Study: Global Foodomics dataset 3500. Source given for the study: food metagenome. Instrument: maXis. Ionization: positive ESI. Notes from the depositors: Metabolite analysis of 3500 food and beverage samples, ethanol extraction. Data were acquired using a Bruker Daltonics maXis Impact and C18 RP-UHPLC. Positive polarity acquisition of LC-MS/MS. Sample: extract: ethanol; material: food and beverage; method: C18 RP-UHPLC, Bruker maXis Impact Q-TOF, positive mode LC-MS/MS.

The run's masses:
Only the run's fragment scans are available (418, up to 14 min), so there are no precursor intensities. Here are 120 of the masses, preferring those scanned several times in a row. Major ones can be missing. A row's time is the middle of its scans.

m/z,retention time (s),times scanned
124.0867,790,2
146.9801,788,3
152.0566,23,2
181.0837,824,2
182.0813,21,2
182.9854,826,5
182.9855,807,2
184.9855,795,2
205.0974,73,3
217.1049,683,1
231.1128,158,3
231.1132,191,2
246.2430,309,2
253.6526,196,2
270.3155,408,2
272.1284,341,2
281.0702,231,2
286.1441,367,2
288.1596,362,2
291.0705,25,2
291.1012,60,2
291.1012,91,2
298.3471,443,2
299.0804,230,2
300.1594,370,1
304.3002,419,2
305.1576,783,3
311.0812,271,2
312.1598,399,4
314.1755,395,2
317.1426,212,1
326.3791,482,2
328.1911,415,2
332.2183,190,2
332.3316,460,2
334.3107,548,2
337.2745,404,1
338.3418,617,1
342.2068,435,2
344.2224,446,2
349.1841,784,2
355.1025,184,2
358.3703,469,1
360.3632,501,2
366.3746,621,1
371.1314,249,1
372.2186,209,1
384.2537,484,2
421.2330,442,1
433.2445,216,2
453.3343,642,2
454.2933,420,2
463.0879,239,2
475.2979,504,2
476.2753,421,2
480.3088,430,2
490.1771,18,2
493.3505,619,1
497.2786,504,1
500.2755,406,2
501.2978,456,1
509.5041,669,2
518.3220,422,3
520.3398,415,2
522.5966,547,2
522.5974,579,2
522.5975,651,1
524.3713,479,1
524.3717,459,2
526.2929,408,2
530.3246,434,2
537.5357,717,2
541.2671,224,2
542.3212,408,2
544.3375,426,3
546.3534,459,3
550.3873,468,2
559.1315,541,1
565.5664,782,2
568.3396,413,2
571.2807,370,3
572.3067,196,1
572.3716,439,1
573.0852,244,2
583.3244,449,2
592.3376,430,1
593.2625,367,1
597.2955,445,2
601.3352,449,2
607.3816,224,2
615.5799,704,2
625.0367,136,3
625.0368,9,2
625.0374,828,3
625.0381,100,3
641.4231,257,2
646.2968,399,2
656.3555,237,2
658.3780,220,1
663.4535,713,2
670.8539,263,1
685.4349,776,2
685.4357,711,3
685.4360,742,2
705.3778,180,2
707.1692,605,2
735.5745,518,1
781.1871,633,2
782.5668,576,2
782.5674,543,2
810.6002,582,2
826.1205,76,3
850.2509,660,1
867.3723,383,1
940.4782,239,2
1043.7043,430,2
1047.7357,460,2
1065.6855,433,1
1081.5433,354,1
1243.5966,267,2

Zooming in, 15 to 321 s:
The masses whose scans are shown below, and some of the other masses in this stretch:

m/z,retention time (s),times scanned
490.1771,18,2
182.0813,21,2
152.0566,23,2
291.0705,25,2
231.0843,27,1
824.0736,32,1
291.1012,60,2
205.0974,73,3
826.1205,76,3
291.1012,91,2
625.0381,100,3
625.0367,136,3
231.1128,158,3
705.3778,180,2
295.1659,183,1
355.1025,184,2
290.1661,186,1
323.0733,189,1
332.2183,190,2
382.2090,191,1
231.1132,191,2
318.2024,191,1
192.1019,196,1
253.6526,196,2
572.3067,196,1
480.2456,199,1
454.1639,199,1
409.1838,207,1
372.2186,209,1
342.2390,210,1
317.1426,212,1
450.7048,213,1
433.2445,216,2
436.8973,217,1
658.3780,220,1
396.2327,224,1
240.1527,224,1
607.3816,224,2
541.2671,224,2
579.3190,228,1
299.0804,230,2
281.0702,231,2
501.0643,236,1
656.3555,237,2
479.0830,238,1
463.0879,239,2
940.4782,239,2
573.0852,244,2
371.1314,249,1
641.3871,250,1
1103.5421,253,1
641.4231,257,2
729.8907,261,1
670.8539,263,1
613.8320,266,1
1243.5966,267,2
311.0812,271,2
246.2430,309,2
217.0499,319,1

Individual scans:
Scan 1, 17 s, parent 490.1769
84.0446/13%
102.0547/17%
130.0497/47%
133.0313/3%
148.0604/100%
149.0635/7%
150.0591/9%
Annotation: Likely magnesium adduct ion: MgC17H30N4O11+.

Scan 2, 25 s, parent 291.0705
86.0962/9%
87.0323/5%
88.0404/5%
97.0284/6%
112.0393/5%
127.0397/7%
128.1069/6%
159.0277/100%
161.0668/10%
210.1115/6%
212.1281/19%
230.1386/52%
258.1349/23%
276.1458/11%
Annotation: Likely Inosine, O=c1nc[nH]c2c1ncn2C1OC(CO)C(O)C1O (C10H12N4O5, [M+Na]+). Some main peaks are unassigned, so the spectrum may be mixed.

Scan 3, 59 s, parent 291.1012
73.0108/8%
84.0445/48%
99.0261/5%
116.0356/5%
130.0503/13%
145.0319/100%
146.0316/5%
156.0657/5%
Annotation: Likely Glutamyl-S-allylcysteine, C=CCSCC(NC(=O)CCC(N)C(=O)O)C(=O)O (C11H18N2O5S, [M+H]+). Class: Carboxylic acids and derivatives.
Chance of each structure for C11H18N2O5S [M+H]+: Glutamyl-S-allylcysteine, C=CCSCC(NC(=O)CCC(N)C(=O)O)C(=O)O: 83%; something else: 17%
Peaks: 73.0108 C3H5S+; 84.0445 C4H6NO+; 99.0261 C5H7S+ (loss of C6H12N2O5); 130.0503 C5H8NO3+ from *C(=O)CCC(N)C(=O)O; 145.0319 C6H9O2S+ from *C(CSCC=C)C(=O)O; 156.0657 C7H10NO3+ (loss of C4H9NO2S)

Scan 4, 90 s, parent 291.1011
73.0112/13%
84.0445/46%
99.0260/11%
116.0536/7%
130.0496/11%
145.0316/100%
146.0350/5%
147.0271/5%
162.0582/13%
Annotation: Tentatively CC=CSCC(NC(=O)CCC(N)C(=O)O)C(=O)O (C11H18N2O5S, [M+H]+). Class: Carboxylic acids and derivatives.
Chance of each structure for C11H18N2O5S [M+H]+: CC=CSCC(NC(=O)CCC(N)C(=O)O)C(=O)O: 64%; something else: 36%
Peaks: 73.0112 C3H5S+; 84.0445 C4H6NO+; 99.0260 C5H7S+ (loss of C6H12N2O5); 116.0536 C5H10NS+ (loss of C6H9NO5); 130.0496 C5H8NO3+ (loss of C6H11NO2S); 145.0316 C6H9O2S+ (loss of C5H10N2O3); 147.0271 C9H7S+; 162.0582 C6H12NO2S+ (loss of C5H7NO3)

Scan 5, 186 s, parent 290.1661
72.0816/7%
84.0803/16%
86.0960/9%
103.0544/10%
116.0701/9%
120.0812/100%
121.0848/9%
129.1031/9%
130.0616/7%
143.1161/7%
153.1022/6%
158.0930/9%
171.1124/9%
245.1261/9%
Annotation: Small ions: 153.1022 C8H13N2O+, 120.0812 C8H10N+, 103.0544 C8H7+, 86.0960 C5H12N+, 84.0803 C5H10N+. Often a marker: 120.0812 (phenylalanine immonium), 84.0803 (lysine or pipecolate immonium); isomers are possible. No formula scored well. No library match.

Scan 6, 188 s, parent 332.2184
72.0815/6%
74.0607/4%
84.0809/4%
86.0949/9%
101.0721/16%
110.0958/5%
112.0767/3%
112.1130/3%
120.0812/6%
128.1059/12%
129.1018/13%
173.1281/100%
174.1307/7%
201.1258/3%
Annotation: Likely formula C15H29N3O5 ([M+H]+, ion C15H30N3O5+). Class: Carboxylic acids and derivatives.
Chance of each structure for C15H29N3O5 [M+H]+: Thr-Val-Ile, CCC(C)C(NC(=O)C(NC(=O)C(N)C(C)O)C(C)C)C(=O)O: 19%; Thr-Val-Leu, CC(C)CC(NC(=O)C(NC(=O)C(N)C(C)O)C(C)C)C(=O)O: 17%; something else: 64%
Peaks: 72.0815 C4H10N+; 110.0958 C7H12N+; 120.0812 C8H10N+; 129.1018 C6H13N2O+; 173.1281 C8H17N2O2+ (loss of C7H13NO3)

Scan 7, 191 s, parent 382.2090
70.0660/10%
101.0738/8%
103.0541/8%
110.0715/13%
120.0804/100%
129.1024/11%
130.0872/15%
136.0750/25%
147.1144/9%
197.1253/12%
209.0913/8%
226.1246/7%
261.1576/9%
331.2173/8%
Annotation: Small ions: 129.1024 C6H13N2O+, 120.0804 C8H10N+, 110.0715 C5H8N3+, 103.0541 C8H7+. Often a marker: 120.0804 (phenylalanine immonium); isomers are possible. No formula scored well. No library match.

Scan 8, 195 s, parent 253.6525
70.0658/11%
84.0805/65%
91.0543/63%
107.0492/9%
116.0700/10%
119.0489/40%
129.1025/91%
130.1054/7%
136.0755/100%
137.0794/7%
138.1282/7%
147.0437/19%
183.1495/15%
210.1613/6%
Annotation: No formula scored well. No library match.

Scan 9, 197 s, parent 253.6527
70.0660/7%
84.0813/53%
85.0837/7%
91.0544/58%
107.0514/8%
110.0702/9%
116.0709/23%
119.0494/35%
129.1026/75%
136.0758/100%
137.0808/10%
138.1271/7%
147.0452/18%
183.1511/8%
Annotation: No formula scored well. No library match.

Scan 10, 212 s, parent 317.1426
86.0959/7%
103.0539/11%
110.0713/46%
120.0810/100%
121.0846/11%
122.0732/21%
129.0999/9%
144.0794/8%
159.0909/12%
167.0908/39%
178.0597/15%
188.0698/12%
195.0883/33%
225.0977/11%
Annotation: Small ions: 120.0810 C8H10N+, 110.0713 C5H8N3+, 103.0539 C8H7+. Often a marker: 120.0810 (phenylalanine immonium), 110.0713 (histidine immonium); isomers are possible. No formula scored well. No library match.

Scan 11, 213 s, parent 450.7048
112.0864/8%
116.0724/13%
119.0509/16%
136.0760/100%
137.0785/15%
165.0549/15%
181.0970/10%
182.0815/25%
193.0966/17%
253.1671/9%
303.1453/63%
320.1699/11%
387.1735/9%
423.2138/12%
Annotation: Small ions: 136.0760 C8H10NO+. Often a marker: 136.0760 (tyrosine immonium); isomers are possible. No formula scored well. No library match.

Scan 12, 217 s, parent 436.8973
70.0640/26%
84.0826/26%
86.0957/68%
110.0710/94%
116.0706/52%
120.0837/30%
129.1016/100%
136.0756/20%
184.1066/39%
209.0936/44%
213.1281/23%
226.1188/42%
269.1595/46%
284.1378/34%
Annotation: Small ions: 136.0756 C8H10NO+, 116.0706 C5H10NO2+, 110.0710 C5H8N3+. Often a marker: 136.0756 (tyrosine immonium), 110.0710 (histidine immonium); isomers are possible. No formula scored well. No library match.

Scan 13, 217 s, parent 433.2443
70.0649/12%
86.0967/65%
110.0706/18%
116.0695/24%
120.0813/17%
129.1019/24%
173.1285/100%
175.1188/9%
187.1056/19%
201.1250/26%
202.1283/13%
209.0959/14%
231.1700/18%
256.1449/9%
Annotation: [M+H]+ of C22H32N4O5; probably CC(NC(=O)C(NC(=O)C(N)Cc1ccccc1)C(C)C)C(=O)N1CCCC1C(=O)O or a near isomer. Class: Polypeptides. This scan alone may not settle the call.
Peaks: 70.0649 C4H8N+; 86.0967 C5H12N+; 110.0706 C5H8N3+; 120.0813 C8H10N+; 129.1019 C6H13N2O+; 173.1285 C8H17N2O2+; 175.1188 C6H15N4O2+; 201.1250 C12H15N3+•; 209.0959 C15H13O+; 231.1700 C11H23N2O3+; 256.1449 C15H18N3O+ (loss of C7H15NO4)

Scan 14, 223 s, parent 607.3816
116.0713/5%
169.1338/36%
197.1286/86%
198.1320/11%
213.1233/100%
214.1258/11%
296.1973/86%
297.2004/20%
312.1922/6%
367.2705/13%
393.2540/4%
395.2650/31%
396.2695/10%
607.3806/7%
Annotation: [M+H]+ of C30H50N6O7; a weak lead is CC(C)C(NC(=O)C1CCCN1)C(=O)NC(C(=O)NC(C(=O)N1CCCC1C(=O)N1CCCC1C(=O)O)C(C)C)C(C)C or something close to it. Class: Polypeptides.
Peaks: 116.0713 C5H10NO2+; 169.1338 C9H17N2O+; 197.1286 C10H17N2O2+; 213.1233 C10H17N2O3+; 296.1973 C15H26N3O3+; 312.1922 C15H26N3O4+; 367.2705 C19H35N4O3+; 395.2650 C20H35N4O4+; 607.3806 C30H51N6O7+ precursor

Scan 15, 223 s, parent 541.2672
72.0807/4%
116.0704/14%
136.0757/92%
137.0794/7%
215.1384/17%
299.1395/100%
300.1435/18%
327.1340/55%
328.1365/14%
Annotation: Small ions: 136.0757 C8H10NO+, 116.0704 C5H10NO2+. Often a marker: 136.0757 (tyrosine immonium); isomers are possible. No formula scored well. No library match.

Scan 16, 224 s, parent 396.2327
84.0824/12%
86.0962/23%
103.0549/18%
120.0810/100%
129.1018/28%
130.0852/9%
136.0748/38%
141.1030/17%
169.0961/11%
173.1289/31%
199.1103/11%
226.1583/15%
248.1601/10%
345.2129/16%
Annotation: Small ions: 129.1018 C6H13N2O+, 120.0810 C8H10N+, 86.0962 C5H12N+. Often a marker: 120.0810 (phenylalanine immonium), 86.0962 (leucine or isoleucine immonium); isomers are possible. No formula scored well. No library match.

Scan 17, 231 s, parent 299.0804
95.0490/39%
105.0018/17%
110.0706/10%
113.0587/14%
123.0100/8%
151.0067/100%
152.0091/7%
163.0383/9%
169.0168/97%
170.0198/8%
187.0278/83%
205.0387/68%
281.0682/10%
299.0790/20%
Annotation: Likely calcium adduct ion: CaC12H19O6+.

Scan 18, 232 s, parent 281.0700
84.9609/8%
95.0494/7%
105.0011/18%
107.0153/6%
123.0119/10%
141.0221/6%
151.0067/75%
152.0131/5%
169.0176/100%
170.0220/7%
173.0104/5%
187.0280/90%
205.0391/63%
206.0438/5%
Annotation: Likely calcium adduct ion: CaC12H17O5+.

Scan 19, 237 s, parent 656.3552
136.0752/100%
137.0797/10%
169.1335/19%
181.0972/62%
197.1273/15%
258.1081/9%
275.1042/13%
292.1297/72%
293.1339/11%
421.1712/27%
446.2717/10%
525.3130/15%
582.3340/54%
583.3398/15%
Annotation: Small ions: 169.1335 C9H17N2O+, 136.0752 C8H10NO+. Often a marker: 136.0752 (tyrosine immonium); isomers are possible. No formula scored well. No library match.

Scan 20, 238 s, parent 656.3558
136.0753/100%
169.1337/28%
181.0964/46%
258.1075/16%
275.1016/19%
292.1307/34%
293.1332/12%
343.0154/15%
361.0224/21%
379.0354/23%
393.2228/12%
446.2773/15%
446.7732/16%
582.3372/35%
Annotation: Small ions: 169.1337 C9H17N2O+, 136.0753 C8H10NO+. Often a marker: 136.0753 (tyrosine immonium); isomers are possible. No formula scored well. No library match.

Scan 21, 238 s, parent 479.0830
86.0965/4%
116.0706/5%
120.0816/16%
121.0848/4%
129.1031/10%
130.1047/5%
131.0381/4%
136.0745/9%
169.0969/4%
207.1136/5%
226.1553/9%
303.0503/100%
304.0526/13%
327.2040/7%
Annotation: Mass differences fit C6H8O6 to 303.0503. No formula scored well. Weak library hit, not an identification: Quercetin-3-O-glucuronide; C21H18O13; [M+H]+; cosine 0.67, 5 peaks.

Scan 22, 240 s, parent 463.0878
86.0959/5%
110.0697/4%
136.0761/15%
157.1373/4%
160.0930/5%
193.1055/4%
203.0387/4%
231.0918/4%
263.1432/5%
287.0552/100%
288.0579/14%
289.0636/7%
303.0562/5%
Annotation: Ion formula C21H19O12+; adduct and structure open. Class: Flavonoids. This scan alone may not settle the call.
Chance of each structure: O=C(O)C1OC(Oc2cc3c(O)cc(O)cc3[o+]c2-c2ccc(O)c(O)c2)C(O)C(O)C1O as [M]+: 9%; O=C(O)C1OC(Oc2cc(O)c3cc(O)c(-c4ccc(O)c(O)c4)[o+]c3c2)C(O)C(O)C1O as [M]+: 5%; Luteolin 7-glucuronide, O=C(O)C1OC(Oc2cc(O)c3c(=O)cc(-c4ccc(O)c(O)c4)oc3c2)C(O)C(O)C1O as [M+H]+: 3%; something else: 83%
Peaks: 287.0552 C15H11O6+ (loss of C6H8O6)

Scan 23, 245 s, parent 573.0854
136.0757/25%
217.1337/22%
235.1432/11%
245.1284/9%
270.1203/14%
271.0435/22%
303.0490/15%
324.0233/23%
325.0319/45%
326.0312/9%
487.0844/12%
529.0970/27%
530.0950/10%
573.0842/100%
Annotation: Mass differences fit C3H2O3 to 487.0844. Small ions: 136.0757 C8H10NO+. Often a marker: 136.0757 (tyrosine immonium); isomers are possible. No formula scored well. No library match.

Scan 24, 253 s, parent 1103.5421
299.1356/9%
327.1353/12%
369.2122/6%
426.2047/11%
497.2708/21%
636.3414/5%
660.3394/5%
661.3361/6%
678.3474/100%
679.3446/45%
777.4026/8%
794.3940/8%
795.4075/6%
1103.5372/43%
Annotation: Best ion formula, uncertain: C54H75N10O15+.
Peaks: 327.1353 C19H15N6+; 1103.5372 C54H75N10O15+ precursor

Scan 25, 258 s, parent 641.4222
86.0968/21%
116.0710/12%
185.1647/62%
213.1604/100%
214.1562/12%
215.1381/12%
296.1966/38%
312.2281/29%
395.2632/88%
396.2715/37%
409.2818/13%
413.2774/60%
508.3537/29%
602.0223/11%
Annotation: Small ions: 116.0710 C5H10NO2+, 86.0968 C5H12N+. Often a marker: 86.0968 (leucine or isoleucine immonium); isomers are possible. No formula scored well. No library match.

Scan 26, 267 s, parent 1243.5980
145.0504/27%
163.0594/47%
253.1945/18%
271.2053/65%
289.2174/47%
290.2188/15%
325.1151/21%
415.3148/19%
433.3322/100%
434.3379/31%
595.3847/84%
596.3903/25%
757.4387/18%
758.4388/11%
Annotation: [M+H]+ of C57H94O29; a weak lead is CC1CCC2(OC1)OC1CC3C4CCC5CC(OC6OC(CO)C(O)C(OC7OC(CO)C(OC8OC(CO)C(O)C(OC9OC(CO)C(O)C(O)C9O)C8OC8OC(CO)C(O)C(O)C8O)C(O)C7O)C6O)C(O)CC5(C)C4CCC3(C)C1C2C or something close to it. Class: Steroids and steroid derivatives.
Peaks: 145.0504 C6H9O4+; 163.0594 C6H11O5+; 253.1945 C19H25+; 271.2053 C19H27O+; 433.3322 C27H45O4+; 757.4387 C39H65O14+

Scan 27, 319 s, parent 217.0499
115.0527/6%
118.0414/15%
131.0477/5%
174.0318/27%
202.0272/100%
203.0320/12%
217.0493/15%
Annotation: Best ion formula, uncertain: C12H9O4+. The call may need more than this one scan.

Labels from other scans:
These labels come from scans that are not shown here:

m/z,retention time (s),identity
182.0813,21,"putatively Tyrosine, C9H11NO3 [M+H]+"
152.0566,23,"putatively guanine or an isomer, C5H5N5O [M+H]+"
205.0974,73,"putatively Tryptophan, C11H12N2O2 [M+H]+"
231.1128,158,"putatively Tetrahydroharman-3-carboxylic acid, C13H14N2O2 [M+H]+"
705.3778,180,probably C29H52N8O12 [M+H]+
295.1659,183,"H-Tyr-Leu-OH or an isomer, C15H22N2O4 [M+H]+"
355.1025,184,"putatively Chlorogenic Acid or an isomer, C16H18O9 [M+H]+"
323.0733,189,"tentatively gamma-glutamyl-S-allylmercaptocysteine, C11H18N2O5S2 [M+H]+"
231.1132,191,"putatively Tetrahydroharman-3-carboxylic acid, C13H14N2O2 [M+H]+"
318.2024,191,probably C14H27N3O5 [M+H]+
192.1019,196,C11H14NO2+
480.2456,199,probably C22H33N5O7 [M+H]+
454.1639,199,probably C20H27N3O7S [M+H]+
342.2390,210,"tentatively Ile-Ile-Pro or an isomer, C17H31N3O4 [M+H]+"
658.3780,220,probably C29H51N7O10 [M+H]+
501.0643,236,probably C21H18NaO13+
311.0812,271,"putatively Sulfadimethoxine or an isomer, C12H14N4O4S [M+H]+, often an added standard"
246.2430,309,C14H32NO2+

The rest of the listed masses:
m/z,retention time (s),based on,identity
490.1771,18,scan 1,probably a magnesium adduct ion
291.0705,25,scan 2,"likely Inosine, C10H12N4O5 [M+Na]+ (the spectrum may be mixed)"
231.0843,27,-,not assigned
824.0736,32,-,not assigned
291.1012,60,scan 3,"likely Glutamyl-S-allylcysteine, C11H18N2O5S [M+H]+"
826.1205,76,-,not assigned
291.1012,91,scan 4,"tentatively CC=CSCC(NC(=O)CCC(N)C(=O)O)C(=O)O, C11H18N2O5S [M+H]+"
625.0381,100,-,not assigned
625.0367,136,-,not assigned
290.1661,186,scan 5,not assigned
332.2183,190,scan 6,probably C15H29N3O5 [M+H]+
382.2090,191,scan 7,not assigned
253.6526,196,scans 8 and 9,not assigned
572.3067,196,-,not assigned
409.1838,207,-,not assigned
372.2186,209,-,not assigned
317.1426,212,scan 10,not assigned
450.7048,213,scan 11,not assigned
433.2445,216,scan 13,"likely CC(NC(=O)C(NC(=O)C(N)Cc1ccccc1)C(C)C)C(=O)N1CCCC1C(=O)O or an isomer, C22H32N4O5 [M+H]+"
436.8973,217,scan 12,not assigned
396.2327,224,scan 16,not assigned
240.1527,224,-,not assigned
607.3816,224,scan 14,"tentatively CC(C)C(NC(=O)C1CCCN1)C(=O)NC(C(=O)NC(C(=O)N1CCCC1C(=O)N1CCCC1C(=O)O)C(C)C)C(C)C or an isomer, C30H50N6O7 [M+H]+"
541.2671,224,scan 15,not assigned
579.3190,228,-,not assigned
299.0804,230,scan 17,probably a calcium adduct ion
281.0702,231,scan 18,probably a calcium adduct ion
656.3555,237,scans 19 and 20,not assigned
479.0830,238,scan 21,not assigned
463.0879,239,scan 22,probably C21H19O12+
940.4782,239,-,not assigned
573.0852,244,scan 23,not assigned
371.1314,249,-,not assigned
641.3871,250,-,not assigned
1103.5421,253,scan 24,tentatively C54H75N10O15+
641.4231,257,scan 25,not assigned
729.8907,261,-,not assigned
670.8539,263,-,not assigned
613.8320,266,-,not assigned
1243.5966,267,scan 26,"tentatively CC1CCC2(OC1)OC1CC3C4CCC5CC(OC6OC(CO)C(O)C(OC7OC(CO)C(OC8OC(CO)C(O)C(OC9OC(CO)C(O)C(O)C9O)C8OC8OC(CO)C(O)C(O)C8O)C(O)C7O)C6O)C(O)CC5(C)C4CCC3(C)C1C2C or an isomer, C57H94O29 [M+H]+"
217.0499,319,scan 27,tentatively C12H9O4+